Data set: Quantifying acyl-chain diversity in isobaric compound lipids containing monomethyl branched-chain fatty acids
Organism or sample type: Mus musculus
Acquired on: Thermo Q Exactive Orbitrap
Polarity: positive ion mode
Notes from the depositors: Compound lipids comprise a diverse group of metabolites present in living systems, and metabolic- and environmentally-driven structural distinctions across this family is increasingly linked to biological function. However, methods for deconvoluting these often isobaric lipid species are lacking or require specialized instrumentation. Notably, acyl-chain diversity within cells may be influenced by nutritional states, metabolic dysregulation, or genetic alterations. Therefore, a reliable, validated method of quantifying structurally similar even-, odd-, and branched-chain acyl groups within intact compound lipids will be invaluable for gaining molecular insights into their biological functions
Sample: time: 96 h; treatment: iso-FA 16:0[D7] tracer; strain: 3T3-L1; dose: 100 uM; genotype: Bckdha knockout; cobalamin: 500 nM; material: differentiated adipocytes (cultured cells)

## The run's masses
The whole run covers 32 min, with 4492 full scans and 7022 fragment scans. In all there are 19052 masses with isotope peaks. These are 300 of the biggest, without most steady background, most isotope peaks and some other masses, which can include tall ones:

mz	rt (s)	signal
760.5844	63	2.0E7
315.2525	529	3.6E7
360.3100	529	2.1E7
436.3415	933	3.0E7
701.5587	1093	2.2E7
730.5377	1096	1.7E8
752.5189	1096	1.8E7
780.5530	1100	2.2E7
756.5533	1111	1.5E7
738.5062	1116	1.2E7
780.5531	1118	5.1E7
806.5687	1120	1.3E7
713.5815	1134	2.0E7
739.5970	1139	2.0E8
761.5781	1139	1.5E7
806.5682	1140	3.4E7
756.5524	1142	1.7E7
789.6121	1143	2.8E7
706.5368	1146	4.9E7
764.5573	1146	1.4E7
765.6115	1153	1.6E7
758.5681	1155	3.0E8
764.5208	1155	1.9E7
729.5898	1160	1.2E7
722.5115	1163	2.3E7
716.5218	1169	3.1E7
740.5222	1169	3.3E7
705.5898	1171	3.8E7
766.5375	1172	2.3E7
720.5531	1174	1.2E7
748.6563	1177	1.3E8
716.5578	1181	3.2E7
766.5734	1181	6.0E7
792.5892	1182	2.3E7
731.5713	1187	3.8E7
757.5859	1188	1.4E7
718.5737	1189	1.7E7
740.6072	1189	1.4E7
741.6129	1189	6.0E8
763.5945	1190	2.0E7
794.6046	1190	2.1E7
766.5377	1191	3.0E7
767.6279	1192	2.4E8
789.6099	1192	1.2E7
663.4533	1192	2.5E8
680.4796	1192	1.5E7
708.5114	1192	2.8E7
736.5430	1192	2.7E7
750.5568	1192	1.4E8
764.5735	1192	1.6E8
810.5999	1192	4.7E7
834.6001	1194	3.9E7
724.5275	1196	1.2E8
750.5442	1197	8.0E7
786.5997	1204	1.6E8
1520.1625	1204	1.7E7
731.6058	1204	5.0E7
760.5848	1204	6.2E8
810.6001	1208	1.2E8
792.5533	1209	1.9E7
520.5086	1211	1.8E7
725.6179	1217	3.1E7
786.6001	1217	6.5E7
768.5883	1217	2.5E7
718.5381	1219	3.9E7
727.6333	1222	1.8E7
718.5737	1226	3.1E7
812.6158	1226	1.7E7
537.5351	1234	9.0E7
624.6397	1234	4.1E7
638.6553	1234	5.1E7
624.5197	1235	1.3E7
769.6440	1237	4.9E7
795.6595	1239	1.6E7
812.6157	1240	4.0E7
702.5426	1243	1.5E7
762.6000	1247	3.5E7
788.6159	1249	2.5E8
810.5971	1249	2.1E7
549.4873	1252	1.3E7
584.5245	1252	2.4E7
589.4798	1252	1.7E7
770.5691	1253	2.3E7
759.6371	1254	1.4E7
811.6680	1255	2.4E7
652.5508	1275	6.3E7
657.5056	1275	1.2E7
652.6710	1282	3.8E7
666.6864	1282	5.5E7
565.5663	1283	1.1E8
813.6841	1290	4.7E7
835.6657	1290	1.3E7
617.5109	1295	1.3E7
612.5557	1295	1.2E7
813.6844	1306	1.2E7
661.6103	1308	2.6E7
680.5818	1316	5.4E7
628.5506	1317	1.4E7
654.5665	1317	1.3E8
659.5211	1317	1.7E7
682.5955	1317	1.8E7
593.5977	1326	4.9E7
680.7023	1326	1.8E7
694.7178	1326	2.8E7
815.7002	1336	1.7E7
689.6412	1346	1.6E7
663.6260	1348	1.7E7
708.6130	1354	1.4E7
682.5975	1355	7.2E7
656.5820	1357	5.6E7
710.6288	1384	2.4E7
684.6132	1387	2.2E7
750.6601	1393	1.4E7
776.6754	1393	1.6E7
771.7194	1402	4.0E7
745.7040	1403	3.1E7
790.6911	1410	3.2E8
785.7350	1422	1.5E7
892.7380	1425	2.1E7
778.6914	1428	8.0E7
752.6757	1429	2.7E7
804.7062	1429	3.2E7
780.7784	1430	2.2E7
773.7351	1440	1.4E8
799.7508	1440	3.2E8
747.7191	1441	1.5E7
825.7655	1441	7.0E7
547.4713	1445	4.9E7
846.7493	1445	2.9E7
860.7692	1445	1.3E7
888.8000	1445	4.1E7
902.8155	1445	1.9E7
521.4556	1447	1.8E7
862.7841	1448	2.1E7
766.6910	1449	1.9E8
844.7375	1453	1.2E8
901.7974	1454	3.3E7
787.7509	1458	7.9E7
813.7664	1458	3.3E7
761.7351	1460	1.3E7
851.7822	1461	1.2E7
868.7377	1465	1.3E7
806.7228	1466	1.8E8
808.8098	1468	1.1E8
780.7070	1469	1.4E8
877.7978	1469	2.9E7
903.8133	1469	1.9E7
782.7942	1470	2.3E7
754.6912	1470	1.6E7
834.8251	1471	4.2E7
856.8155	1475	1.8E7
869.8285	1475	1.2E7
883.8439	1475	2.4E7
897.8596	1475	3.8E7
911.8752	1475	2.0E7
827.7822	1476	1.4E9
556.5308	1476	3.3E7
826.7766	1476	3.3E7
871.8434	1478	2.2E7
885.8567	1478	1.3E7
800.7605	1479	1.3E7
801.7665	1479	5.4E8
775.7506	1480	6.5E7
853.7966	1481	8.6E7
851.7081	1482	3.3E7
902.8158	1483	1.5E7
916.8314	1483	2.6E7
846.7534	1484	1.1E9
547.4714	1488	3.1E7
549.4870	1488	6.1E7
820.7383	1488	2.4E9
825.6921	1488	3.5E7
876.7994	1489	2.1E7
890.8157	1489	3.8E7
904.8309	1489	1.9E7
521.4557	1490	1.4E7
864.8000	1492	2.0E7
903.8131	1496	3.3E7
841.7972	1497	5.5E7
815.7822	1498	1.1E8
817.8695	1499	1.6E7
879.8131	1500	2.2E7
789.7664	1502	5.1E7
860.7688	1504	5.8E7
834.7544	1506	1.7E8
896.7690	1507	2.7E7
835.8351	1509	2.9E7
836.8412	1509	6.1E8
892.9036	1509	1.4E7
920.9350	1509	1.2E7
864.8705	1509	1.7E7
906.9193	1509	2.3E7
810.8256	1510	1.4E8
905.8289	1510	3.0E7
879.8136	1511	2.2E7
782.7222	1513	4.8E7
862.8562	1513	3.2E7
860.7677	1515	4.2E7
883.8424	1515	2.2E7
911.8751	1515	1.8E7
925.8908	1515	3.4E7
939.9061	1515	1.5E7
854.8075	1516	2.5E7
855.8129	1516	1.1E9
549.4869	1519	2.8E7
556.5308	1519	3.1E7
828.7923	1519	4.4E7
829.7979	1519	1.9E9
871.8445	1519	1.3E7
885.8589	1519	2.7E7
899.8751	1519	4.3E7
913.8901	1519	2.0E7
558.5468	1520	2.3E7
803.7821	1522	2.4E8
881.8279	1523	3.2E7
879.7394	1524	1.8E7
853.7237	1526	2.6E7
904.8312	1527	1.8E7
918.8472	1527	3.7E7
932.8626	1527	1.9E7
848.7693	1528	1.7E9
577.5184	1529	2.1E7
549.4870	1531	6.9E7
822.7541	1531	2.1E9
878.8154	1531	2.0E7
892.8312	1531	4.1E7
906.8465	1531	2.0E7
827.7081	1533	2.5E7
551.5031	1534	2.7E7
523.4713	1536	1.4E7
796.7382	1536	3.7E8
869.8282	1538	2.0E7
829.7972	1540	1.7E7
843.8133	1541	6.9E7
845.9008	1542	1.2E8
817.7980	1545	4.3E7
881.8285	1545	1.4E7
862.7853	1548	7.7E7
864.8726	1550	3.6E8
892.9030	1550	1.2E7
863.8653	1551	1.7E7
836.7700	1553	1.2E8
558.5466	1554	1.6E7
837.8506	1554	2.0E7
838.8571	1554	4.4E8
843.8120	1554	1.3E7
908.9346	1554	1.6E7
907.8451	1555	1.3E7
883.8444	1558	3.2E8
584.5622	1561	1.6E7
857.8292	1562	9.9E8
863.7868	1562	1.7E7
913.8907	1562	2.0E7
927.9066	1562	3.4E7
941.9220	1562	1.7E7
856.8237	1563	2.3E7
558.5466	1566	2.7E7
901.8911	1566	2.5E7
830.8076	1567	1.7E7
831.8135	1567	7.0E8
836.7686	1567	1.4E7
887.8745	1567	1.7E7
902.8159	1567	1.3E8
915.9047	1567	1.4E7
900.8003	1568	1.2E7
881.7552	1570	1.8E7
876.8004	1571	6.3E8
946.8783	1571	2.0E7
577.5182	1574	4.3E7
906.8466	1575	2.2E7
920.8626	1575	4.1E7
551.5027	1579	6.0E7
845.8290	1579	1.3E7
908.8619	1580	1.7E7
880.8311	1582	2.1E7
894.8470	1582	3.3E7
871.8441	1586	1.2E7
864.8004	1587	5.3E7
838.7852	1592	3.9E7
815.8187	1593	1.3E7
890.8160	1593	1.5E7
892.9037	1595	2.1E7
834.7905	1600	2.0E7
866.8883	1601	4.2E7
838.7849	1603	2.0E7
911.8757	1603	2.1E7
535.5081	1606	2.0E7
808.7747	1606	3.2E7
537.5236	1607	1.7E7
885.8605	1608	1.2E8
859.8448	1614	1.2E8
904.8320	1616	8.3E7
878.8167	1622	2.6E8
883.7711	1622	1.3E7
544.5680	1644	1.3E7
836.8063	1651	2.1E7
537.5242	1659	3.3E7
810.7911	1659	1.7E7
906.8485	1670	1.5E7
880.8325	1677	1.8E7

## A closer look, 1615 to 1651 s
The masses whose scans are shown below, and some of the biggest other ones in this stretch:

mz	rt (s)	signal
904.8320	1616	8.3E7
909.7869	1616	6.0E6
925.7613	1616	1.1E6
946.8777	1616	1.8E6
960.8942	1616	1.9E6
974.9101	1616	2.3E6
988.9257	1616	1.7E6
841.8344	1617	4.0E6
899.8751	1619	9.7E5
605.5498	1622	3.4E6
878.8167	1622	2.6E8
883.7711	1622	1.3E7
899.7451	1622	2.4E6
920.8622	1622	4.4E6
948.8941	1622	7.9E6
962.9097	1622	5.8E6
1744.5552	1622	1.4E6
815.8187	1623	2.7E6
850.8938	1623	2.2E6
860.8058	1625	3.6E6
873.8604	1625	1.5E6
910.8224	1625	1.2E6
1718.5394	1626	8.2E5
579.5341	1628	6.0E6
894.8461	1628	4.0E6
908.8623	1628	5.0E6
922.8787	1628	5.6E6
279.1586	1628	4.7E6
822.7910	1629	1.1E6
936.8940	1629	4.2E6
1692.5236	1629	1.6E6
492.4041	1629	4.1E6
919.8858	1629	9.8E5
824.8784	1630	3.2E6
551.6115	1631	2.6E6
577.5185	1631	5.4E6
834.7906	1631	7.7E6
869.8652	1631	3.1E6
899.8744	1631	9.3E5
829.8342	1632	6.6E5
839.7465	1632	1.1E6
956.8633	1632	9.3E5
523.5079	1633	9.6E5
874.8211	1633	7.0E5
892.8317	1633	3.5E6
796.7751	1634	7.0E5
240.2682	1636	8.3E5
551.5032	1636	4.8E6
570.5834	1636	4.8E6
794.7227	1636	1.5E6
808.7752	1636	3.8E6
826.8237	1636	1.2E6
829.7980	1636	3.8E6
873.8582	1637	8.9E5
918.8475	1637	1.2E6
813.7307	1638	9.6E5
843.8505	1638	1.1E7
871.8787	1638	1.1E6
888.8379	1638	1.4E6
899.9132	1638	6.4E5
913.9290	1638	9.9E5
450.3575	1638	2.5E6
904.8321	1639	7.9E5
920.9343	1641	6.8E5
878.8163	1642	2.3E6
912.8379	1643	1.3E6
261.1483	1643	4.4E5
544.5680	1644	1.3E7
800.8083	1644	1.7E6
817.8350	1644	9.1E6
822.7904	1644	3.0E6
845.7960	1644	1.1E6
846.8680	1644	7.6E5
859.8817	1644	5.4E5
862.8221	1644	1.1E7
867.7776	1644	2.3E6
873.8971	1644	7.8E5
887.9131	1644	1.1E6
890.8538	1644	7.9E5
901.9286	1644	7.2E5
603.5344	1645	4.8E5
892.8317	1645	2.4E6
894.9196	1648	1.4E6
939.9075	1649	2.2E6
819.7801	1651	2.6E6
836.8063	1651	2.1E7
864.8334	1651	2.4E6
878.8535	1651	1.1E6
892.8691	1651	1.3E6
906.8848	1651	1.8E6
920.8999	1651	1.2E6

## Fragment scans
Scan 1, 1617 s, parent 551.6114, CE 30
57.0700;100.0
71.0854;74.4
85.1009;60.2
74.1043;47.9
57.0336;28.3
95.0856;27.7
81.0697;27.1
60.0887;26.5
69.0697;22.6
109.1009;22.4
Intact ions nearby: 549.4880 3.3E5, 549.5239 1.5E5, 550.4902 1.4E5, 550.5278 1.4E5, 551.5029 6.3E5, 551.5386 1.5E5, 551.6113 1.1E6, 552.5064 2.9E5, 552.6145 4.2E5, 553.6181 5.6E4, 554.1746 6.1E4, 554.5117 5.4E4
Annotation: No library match. Candidate ion formulas, none certain: C38H79O+, score 0.62. If right, neutral C38H78O, [M+H]+. Assuming C38H79O+: fragments: 85.1009 C6H13+, 71.0854 C5H11+, 69.0697 C5H9+, 57.0700 C4H9+.

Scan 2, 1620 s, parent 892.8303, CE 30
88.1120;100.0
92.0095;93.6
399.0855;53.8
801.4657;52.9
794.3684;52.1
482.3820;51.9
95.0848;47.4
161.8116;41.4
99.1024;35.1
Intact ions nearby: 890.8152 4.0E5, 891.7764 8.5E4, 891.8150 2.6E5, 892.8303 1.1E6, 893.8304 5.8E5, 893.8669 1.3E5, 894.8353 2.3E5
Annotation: Ion formula probably C56H110NO6+.
Peak assignments: 95.0848: C7H11+; 482.3820: C28H52NO5+

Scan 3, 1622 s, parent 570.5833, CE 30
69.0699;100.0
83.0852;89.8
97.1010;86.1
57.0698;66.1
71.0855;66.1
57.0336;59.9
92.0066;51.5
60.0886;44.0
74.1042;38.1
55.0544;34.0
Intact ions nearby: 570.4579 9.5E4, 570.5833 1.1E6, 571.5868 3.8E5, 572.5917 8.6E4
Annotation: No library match. No confident formula. Small ions: 97.1010 C7H13+, 83.0852 C6H11+, 71.0855 C5H11+, 69.0699 C5H9+, 57.0698 C4H9+, 57.0336 C3H5O+, 55.0544 C4H7+.

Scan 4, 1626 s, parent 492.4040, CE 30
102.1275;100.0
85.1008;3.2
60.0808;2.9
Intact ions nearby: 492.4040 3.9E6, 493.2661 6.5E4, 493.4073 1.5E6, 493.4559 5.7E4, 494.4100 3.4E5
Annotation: Ion formula probably C30H54NO4+.

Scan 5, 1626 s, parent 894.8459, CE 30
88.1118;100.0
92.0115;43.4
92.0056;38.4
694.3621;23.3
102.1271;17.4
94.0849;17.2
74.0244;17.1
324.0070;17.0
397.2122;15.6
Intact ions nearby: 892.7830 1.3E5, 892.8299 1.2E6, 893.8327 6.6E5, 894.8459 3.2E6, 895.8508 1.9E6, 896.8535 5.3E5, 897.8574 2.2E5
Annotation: The ion is C56H112NO6+. A better scan would help confirm this.

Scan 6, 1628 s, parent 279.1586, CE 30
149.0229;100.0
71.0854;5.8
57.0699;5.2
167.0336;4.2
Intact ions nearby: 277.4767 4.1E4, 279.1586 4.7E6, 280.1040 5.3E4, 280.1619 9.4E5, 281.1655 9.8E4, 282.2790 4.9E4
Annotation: [M+H]+ of C16H22O4; best candidate, uncertain: MEHP, CCCCC(CC)COC(=O)c1ccccc1C(=O)O. Likely class: Benzene and substituted derivatives.
Ranked candidates for C16H22O4 [M+H]+: MEHP, CCCCC(CC)COC(=O)c1ccccc1C(=O)O 0.67; Octyl hydrogen phthalate, CCCCCCCCOC(=O)c1ccccc1C(=O)O 0.04; something else 0.29
Peak assignments: 57.0699: C4H9+; 71.0854: C5H11+; 149.0229: C8H5O3+; 167.0336: C8H7O4+

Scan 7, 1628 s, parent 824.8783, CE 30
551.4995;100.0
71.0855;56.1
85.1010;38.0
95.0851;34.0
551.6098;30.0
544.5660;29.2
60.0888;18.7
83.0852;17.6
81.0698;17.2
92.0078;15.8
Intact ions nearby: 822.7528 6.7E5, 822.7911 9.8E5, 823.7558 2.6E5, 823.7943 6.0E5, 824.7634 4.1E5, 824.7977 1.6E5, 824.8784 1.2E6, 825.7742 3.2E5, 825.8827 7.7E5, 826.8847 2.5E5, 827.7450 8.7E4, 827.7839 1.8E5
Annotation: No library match. No confident formula. Small ions: 95.0851 C7H11+, 85.1010 C6H13+, 83.0852 C6H11+, 81.0698 C6H9+, 71.0855 C5H11+.

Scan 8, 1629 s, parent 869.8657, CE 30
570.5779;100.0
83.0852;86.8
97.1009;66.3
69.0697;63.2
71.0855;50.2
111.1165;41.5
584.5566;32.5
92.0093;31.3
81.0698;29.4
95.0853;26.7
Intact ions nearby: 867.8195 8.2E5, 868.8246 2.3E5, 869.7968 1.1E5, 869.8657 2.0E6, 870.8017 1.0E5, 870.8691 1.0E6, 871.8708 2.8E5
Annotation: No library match. No confident formula. Small ions: 111.1165 C8H15+, 97.1009 C7H13+, 95.0853 C7H11+, 83.0852 C6H11+, 81.0698 C6H9+, 71.0855 C5H11+, 69.0697 C5H9+.

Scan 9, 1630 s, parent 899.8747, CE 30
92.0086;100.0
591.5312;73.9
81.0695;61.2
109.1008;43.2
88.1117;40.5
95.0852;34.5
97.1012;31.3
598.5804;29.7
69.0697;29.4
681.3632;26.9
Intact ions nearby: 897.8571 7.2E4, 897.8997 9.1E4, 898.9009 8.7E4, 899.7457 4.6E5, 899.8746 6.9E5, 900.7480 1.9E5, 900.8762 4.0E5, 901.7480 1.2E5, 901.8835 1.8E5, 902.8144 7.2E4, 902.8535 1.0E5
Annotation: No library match. No confident formula. Small ions: 109.1008 C8H13+, 97.1012 C7H13+, 95.0852 C7H11+, 88.1117 C5H14N+, 81.0695 C6H9+, 69.0697 C5H9+.

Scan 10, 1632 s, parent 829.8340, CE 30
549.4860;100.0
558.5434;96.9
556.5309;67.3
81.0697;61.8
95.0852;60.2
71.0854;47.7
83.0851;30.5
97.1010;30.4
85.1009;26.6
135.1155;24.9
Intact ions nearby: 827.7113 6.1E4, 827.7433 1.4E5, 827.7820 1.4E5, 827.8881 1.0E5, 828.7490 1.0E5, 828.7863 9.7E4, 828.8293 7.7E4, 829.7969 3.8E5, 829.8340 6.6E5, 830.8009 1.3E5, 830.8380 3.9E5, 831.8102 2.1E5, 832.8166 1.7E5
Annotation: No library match. No confident formula. Small ions: 97.1010 C7H13+, 95.0852 C7H11+, 85.1009 C6H13+, 83.0851 C6H11+, 81.0697 C6H9+, 71.0854 C5H11+.

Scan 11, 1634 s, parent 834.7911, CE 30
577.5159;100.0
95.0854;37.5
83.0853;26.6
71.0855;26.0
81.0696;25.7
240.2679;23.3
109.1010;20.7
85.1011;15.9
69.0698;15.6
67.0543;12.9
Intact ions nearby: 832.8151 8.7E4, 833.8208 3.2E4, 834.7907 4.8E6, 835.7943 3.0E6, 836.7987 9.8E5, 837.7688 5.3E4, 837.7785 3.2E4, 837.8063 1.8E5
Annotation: The ion is C53H104NO5+. Likely class: Glycerolipids.
Peak assignments: 67.0543: C5H7+; 69.0698: C5H9+; 71.0855: C5H11+; 81.0696: C6H9+; 83.0853: C6H11+; 85.1011: C6H13+; 95.0854: C7H11+; 109.1010: C8H13+; 240.2679: C16H34N+; 577.5159: C37H69O4+

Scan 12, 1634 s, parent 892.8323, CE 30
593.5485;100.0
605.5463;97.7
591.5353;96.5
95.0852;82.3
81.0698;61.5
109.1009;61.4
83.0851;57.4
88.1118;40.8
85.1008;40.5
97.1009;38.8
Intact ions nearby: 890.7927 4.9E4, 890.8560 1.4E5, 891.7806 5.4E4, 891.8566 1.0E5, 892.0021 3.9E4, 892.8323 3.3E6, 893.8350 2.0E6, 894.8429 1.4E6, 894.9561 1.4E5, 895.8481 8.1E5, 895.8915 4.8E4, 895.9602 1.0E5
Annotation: The ion is C56H110NO6+. Likely class: Glycerolipids.
Peak assignments: 81.0698: C6H9+; 83.0851: C6H11+; 85.1008: C6H13+; 95.0852: C7H11+; 97.1009: C7H13+; 109.1009: C8H13+; 591.5353: C38H71O4+; 593.5485: C38H73O4+

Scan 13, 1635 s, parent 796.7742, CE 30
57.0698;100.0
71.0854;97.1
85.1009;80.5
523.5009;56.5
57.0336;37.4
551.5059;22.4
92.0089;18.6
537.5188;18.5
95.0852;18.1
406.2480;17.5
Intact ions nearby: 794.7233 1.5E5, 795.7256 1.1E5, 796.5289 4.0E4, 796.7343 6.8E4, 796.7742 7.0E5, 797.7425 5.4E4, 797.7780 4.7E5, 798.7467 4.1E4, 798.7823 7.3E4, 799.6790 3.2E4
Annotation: C50H102NO5+; most likely C50H98O5 as [M+NH4]+. No structure assigned.
Peak assignments: 57.0336: C3H5O+; 57.0698: C4H9+; 71.0854: C5H11+; 85.1009: C6H13+; 95.0852: C7H11+

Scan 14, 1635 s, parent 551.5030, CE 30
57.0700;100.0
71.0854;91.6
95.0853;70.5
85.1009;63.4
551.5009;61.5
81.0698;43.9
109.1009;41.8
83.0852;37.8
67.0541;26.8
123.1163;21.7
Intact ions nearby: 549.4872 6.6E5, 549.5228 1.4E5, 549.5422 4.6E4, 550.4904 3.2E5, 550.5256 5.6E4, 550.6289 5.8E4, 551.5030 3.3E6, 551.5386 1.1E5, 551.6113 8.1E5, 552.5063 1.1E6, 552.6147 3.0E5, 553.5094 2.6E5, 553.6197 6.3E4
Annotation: The ion is C35H67O4+. Likely class: Glycerolipids.
Peak assignments: 57.0700: C4H9+; 67.0541: C5H7+; 71.0854: C5H11+; 81.0698: C6H9+; 83.0852: C6H11+; 85.1009: C6H13+; 95.0853: C7H11+; 109.1009: C8H13+; 123.1163: C9H15+; 551.5009: C35H67O4+ (precursor)

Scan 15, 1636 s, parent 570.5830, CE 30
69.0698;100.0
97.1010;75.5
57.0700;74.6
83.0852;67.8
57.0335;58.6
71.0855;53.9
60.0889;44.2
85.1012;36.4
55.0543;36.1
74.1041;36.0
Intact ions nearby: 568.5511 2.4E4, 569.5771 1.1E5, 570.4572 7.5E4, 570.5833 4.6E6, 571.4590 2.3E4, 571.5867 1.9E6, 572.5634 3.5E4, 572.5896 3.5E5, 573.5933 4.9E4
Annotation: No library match. Candidate ion formulas, none certain: C36H76NO3+, score 0.36. Small ions: 97.1010 C7H13+, 85.1012 C6H13+, 83.0852 C6H11+, 71.0855 C5H11+, 69.0698 C5H9+, 57.0700 C4H9+, 57.0335 C3H5O+, 55.0543 C4H7+.

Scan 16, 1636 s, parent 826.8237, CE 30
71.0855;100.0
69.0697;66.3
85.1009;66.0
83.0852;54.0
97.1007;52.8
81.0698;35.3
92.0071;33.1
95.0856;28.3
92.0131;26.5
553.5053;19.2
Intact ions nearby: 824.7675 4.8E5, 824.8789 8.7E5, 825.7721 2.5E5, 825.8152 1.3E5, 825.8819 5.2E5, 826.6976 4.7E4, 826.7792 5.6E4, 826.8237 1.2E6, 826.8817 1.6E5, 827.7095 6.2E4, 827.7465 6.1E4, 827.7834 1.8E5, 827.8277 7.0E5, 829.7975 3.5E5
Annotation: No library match. No confident formula. Small ions: 97.1007 C7H13+, 95.0856 C7H11+, 85.1009 C6H13+, 83.0852 C6H11+, 81.0698 C6H9+, 71.0855 C5H11+, 69.0697 C5H9+.

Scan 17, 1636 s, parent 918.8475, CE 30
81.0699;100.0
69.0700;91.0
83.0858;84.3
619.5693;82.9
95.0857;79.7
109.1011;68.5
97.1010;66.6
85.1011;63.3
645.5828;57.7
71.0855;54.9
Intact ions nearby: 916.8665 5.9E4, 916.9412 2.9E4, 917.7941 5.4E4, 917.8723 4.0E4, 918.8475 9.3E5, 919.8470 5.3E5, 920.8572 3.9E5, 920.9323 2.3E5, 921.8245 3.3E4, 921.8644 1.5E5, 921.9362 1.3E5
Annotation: The ion is C58H112NO6+. Likely class: Glycerolipids.
Peak assignments: 69.0700: C5H9+; 71.0855: C5H11+; 81.0699: C6H9+; 83.0858: C6H11+; 85.1011: C6H13+; 95.0857: C7H11+; 97.1010: C7H13+; 109.1011: C8H13+

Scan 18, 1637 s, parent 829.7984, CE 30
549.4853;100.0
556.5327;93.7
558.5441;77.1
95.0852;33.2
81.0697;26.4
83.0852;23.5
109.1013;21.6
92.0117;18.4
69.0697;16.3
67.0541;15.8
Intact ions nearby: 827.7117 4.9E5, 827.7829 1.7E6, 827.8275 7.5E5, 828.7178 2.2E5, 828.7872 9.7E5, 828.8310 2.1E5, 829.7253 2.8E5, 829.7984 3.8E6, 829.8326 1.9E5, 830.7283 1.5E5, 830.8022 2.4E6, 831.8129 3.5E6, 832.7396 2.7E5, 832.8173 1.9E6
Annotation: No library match. No confident formula. Small ions: 109.1013 C8H13+, 95.0852 C7H11+, 83.0852 C6H11+, 81.0697 C6H9+, 69.0697 C5H9+, 67.0541 C5H7+.

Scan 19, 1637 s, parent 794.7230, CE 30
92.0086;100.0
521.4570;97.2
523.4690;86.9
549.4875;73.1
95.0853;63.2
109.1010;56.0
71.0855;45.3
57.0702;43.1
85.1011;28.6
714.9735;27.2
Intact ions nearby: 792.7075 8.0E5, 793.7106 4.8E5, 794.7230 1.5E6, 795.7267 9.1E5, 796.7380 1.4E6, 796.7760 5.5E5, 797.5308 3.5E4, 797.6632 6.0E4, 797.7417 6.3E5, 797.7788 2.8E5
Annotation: Lipid: TG 46:1 (C49H92O6, [M+NH4]+).
Peak assignments: 57.0702: C4H9+; 71.0855: C5H11+; 85.1011: C6H13+; 95.0853: C7H11+; 109.1010: C8H13+; 523.4690: C33H63O4+; 549.4875: C35H65O4+

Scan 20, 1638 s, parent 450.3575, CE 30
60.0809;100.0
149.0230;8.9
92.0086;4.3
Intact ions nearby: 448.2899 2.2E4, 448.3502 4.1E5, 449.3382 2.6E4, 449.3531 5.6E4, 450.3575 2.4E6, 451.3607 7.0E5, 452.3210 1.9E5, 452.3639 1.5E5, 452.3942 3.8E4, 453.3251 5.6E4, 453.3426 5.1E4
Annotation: The ion is C27H48NO4+.
Peak assignments: 60.0809: C3H10N+; 149.0230: C8H5O3+

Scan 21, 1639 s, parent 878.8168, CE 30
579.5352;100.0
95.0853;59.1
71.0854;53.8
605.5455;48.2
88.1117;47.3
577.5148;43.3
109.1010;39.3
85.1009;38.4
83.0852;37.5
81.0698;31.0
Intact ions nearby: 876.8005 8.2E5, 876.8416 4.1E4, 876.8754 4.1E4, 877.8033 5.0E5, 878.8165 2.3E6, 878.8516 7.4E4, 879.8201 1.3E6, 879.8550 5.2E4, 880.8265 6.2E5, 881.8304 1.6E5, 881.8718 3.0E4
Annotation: The ion is C55H108NO6+.
Peak assignments: 71.0854: C5H11+; 81.0698: C6H9+; 83.0852: C6H11+; 85.1009: C6H13+; 95.0853: C7H11+; 109.1010: C8H13+; 579.5352: C37H71O4+

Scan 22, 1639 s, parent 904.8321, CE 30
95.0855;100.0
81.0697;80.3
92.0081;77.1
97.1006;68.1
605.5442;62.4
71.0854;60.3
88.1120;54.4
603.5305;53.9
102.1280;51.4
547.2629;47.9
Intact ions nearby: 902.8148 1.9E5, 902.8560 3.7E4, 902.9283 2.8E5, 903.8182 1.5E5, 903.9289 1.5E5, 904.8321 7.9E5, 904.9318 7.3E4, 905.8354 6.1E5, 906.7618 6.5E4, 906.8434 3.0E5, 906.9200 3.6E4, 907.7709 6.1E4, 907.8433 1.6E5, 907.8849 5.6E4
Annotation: The ion is C57H110NO6+.
Peak assignments: 71.0854: C5H11+; 81.0697: C6H9+; 95.0855: C7H11+; 97.1006: C7H13+

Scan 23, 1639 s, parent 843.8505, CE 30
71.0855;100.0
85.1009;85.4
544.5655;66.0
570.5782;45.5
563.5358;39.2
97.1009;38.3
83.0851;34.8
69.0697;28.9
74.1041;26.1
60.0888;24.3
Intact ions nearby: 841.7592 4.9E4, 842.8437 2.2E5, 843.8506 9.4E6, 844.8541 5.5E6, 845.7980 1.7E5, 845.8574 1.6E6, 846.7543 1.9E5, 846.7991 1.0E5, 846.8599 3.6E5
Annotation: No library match. No confident formula. Small ions: 97.1009 C7H13+, 85.1009 C6H13+, 83.0851 C6H11+, 71.0855 C5H11+, 69.0697 C5H9+.

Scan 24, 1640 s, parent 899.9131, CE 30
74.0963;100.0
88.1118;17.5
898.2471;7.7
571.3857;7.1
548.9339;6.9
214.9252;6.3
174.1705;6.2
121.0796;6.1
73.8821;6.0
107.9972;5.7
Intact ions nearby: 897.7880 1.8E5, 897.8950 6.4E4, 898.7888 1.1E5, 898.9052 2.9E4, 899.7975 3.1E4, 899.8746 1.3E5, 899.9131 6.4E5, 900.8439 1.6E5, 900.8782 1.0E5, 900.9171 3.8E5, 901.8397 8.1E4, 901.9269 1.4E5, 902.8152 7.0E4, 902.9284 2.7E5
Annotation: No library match. No confident formula. Small ions: 174.1705 C7H20N5+, 88.1118 C5H14N+, 74.0963 C4H12N+.

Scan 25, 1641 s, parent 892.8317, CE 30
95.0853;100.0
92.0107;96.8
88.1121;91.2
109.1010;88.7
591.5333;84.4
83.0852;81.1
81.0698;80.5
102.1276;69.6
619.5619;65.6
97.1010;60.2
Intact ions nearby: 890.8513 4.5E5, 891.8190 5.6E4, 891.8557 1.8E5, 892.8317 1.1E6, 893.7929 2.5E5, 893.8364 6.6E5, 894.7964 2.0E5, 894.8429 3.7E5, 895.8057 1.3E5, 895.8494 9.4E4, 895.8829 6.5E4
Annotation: The ion is C56H110NO6+.
Peak assignments: 81.0698: C6H9+; 83.0852: C6H11+; 95.0853: C7H11+; 97.1010: C7H13+; 109.1010: C8H13+; 591.5333: C38H71O4+

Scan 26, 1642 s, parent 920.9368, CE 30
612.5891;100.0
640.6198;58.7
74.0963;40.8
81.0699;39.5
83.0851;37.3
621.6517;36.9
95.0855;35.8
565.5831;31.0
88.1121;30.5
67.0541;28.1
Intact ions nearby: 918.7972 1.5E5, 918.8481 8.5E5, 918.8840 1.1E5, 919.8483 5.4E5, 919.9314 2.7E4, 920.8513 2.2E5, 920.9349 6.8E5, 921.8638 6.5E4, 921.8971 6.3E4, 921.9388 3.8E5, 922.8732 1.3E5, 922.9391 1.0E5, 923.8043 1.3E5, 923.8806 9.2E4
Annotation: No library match. No confident formula. Small ions: 95.0855 C7H11+, 88.1121 C5H14N+, 83.0851 C6H11+, 81.0699 C6H9+, 74.0963 C4H12N+, 67.0541 C5H7+.

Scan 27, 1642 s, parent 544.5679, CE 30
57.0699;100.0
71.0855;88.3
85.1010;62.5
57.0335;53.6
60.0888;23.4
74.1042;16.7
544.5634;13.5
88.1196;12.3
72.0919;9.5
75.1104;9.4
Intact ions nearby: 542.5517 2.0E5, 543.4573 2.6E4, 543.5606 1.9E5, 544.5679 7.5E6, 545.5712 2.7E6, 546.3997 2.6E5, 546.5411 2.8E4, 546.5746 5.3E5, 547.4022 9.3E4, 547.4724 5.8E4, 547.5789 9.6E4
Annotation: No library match. No confident formula. Small ions: 85.1010 C6H13+, 71.0855 C5H11+, 57.0699 C4H9+, 57.0335 C3H5O+.

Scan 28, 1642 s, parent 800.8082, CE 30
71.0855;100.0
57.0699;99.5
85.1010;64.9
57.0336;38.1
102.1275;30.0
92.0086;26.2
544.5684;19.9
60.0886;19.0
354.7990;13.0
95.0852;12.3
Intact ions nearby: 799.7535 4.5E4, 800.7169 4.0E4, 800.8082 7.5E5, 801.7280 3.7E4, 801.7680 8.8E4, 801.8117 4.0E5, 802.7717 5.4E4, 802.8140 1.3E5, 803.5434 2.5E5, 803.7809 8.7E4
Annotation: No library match. No confident formula. Small ions: 102.1275 C6H16N+, 95.0852 C7H11+, 85.1010 C6H13+, 71.0855 C5H11+, 57.0699 C4H9+, 57.0336 C3H5O+.

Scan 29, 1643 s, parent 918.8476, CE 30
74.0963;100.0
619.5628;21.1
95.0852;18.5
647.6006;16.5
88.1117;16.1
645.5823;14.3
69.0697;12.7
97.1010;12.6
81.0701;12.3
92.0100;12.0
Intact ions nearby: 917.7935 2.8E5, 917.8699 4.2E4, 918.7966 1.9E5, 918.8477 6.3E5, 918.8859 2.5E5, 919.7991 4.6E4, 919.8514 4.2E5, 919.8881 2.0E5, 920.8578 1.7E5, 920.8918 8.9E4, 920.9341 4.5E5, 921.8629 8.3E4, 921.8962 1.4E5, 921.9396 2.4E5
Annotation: The ion is C58H112NO6+. Likely class: Glycerolipids.
Peak assignments: 69.0697: C5H9+; 81.0701: C6H9+; 95.0852: C7H11+; 97.1010: C7H13+; 619.5628: C40H75O4+; 645.5823: C42H77O4+

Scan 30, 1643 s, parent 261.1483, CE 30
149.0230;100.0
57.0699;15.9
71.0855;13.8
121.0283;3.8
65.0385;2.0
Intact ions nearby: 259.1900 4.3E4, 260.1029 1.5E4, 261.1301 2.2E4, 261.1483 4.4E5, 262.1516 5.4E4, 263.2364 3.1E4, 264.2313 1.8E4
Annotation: The ion is C16H21O3+. Likely class: Benzene and substituted derivatives.
Peak assignments: 57.0699: C4H9+; 71.0855: C5H11+; 149.0230: C8H5O3+

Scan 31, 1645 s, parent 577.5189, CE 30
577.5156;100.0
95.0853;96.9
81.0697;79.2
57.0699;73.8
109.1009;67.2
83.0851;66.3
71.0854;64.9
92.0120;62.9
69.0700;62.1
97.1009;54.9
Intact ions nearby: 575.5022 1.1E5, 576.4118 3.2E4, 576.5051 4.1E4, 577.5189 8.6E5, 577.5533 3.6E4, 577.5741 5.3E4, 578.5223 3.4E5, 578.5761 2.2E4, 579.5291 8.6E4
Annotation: The ion is C37H69O4+. Likely class: Glycerolipids.
Peak assignments: 57.0699: C4H9+; 69.0700: C5H9+; 71.0854: C5H11+; 81.0697: C6H9+; 83.0851: C6H11+; 95.0853: C7H11+; 97.1009: C7H13+; 109.1009: C8H13+; 577.5156: C37H69O4+ (precursor)

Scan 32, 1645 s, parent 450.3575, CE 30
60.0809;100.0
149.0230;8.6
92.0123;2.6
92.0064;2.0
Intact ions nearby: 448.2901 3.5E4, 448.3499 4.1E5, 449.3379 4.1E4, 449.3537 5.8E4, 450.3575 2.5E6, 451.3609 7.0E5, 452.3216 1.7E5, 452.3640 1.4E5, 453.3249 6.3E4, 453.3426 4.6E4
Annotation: The ion is C27H48NO4+.
Peak assignments: 60.0809: C3H10N+; 149.0230: C8H5O3+

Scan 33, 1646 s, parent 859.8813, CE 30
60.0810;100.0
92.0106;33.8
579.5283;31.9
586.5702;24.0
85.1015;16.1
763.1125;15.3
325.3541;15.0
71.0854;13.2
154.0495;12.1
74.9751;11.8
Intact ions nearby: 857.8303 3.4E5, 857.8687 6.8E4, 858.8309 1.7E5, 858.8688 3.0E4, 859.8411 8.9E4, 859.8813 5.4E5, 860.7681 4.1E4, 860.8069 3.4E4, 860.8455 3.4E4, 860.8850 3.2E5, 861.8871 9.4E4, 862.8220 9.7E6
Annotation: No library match. No confident formula. Small ions: 154.0495 C7H8NO3+, 71.0854 C5H11+, 60.0810 C3H10N+.

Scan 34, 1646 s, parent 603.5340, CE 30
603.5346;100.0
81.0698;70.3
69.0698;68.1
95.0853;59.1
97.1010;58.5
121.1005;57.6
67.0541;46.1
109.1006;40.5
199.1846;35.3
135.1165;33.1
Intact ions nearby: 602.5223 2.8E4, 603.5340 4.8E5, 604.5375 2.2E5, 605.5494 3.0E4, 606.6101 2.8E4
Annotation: The ion is C39H71O4+. Likely class: Glycerolipids.
Peak assignments: 67.0541: C5H7+; 69.0698: C5H9+; 81.0698: C6H9+; 95.0853: C7H11+; 97.1010: C7H13+; 109.1006: C8H13+; 121.1005: C9H13+; 135.1165: C10H15+; 603.5346: C39H71O4+ (precursor)

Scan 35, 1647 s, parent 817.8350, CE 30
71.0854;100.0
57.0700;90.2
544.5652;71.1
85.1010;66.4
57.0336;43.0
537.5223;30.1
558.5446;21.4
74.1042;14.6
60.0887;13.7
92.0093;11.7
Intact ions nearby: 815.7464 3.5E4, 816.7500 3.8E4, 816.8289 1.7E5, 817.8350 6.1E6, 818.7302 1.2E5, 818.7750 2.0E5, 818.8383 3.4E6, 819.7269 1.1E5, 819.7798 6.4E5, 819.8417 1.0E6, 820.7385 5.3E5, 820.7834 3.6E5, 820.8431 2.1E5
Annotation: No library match. No confident formula. Small ions: 85.1010 C6H13+, 71.0854 C5H11+, 57.0700 C4H9+, 57.0336 C3H5O+.

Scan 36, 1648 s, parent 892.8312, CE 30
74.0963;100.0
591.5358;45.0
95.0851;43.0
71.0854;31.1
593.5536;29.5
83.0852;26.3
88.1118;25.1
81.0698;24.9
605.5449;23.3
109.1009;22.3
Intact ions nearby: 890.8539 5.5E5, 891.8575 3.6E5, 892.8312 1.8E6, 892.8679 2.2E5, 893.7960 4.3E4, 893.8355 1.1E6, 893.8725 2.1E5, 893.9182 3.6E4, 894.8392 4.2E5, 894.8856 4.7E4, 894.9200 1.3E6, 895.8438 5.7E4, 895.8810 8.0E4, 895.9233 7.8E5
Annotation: The ion is C56H110NO6+. Likely class: Glycerolipids.
Peak assignments: 71.0854: C5H11+; 81.0698: C6H9+; 83.0852: C6H11+; 95.0851: C7H11+; 109.1009: C8H13+

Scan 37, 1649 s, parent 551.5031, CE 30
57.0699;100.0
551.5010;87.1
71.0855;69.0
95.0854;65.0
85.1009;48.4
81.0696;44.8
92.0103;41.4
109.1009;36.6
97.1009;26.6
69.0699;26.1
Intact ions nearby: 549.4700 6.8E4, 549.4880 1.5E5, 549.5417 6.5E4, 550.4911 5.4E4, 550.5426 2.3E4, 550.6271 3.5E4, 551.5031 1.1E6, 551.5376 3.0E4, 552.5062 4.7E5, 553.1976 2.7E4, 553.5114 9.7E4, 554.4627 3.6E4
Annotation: The ion is C35H67O4+. Likely class: Glycerolipids.
Peak assignments: 57.0699: C4H9+; 69.0699: C5H9+; 71.0855: C5H11+; 81.0696: C6H9+; 85.1009: C6H13+; 95.0854: C7H11+; 97.1009: C7H13+; 109.1009: C8H13+; 551.5010: C35H67O4+ (precursor)

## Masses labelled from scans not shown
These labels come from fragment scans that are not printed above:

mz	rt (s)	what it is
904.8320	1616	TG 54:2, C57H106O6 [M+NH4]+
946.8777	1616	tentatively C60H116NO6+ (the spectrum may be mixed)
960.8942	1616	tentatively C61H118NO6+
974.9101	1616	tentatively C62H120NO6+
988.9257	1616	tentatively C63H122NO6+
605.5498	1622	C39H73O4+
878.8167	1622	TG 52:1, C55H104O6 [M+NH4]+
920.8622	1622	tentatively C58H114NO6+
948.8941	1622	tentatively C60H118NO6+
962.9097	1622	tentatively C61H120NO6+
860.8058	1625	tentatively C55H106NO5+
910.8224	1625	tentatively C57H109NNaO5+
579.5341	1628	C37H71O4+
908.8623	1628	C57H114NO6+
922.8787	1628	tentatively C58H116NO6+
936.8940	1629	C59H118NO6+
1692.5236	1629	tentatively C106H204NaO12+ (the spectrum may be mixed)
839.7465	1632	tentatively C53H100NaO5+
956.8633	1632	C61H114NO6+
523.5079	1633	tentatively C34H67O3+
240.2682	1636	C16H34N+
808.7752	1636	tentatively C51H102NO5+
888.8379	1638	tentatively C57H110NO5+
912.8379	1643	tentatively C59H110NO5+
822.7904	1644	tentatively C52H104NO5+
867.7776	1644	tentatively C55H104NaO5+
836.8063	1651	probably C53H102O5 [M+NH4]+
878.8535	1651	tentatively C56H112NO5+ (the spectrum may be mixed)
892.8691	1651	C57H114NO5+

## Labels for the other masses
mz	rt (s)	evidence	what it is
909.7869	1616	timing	probably [M+Na]+ of the molecule that gives 904.8320 (TG 54:2)
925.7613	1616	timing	probably [M+K]+ of the molecule that gives 904.8320 (TG 54:2)
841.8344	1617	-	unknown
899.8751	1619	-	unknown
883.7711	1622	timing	probably [M+Na]+ of the molecule that gives 878.8167 (TG 52:1)
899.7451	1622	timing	probably [M+K]+ of the molecule that gives 878.8167 (TG 52:1)
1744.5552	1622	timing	probably [2M+Na]+ of the molecule that gives 878.8167 (TG 52:1)
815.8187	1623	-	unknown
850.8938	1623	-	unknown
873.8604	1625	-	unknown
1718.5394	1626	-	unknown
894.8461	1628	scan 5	probably C56H112NO6+
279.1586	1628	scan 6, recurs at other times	tentatively MEHP, C16H22O4 [M+H]+, usually a lab contaminant (perhaps background, or a peak's tail)
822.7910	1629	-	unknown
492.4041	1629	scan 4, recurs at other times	tentatively C30H54NO4+ (perhaps background, or a peak's tail)
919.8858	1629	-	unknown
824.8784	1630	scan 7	unknown
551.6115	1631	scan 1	unknown
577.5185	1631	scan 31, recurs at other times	C37H69O4+ (perhaps background, or a peak's tail)
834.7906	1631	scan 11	C53H104NO5+
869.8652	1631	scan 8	unknown
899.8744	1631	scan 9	unknown
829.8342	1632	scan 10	unknown
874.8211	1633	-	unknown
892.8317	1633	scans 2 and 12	tentatively C56H110NO6+
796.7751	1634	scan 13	probably C50H98O5 [M+NH4]+
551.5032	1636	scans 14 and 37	C35H67O4+
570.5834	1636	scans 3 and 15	unknown
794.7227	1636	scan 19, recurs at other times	TG 46:1, C49H92O6 [M+NH4]+ (perhaps background, or a peak's tail)
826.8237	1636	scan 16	unknown
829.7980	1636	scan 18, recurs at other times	unknown (perhaps background, or a peak's tail)
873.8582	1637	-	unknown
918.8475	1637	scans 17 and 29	C58H112NO6+
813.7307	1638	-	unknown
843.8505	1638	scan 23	unknown
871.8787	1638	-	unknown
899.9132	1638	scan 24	unknown
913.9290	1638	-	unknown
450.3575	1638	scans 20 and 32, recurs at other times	C27H48NO4+ (perhaps background, or a peak's tail)
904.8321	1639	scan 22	C57H110NO6+
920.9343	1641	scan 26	unknown
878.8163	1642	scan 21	C55H108NO6+
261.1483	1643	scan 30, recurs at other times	C16H21O3+ (perhaps background, or a peak's tail)
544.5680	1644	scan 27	unknown
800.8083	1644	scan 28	unknown
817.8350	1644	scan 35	unknown
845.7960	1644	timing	probably [M+H]+ of the molecule that gives 867.7776 (tentatively C55H104O5)
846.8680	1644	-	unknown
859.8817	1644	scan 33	unknown
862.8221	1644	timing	probably [M+NH4]+ of the molecule that gives 867.7776 (tentatively C55H104O5)
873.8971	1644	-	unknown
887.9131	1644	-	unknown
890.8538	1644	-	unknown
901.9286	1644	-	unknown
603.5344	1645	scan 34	C39H71O4+
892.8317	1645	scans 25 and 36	C56H110NO6+
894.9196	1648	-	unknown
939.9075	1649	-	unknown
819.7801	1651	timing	probably [M+H]+ of the molecule that gives 836.8063 (C53H102O5)
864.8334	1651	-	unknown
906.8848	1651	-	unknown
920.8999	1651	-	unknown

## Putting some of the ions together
- At 1616 s, 3 masses probably come from one molecule, TG 54:2 (C57H106O6): 904.8320 [M+NH4]+, 909.7869 [M+Na]+ and 925.7613 [M+K]+.
- At 1622 s, 4 masses probably come from one molecule, TG 52:1 (C55H104O6): 878.8167 [M+NH4]+, 883.7711 [M+Na]+, 899.7451 [M+K]+ and 1744.5552 [2M+Na]+.
- At 1644 s, 3 masses probably come from one molecule, C55H104O5: 867.7776 [M+Na]+, 845.7960 [M+H]+ and 862.8221 [M+NH4]+.
- At 1651 s, 2 masses probably come from one molecule, C53H102O5: 836.8063 [M+NH4]+ and 819.7801 [M+H]+.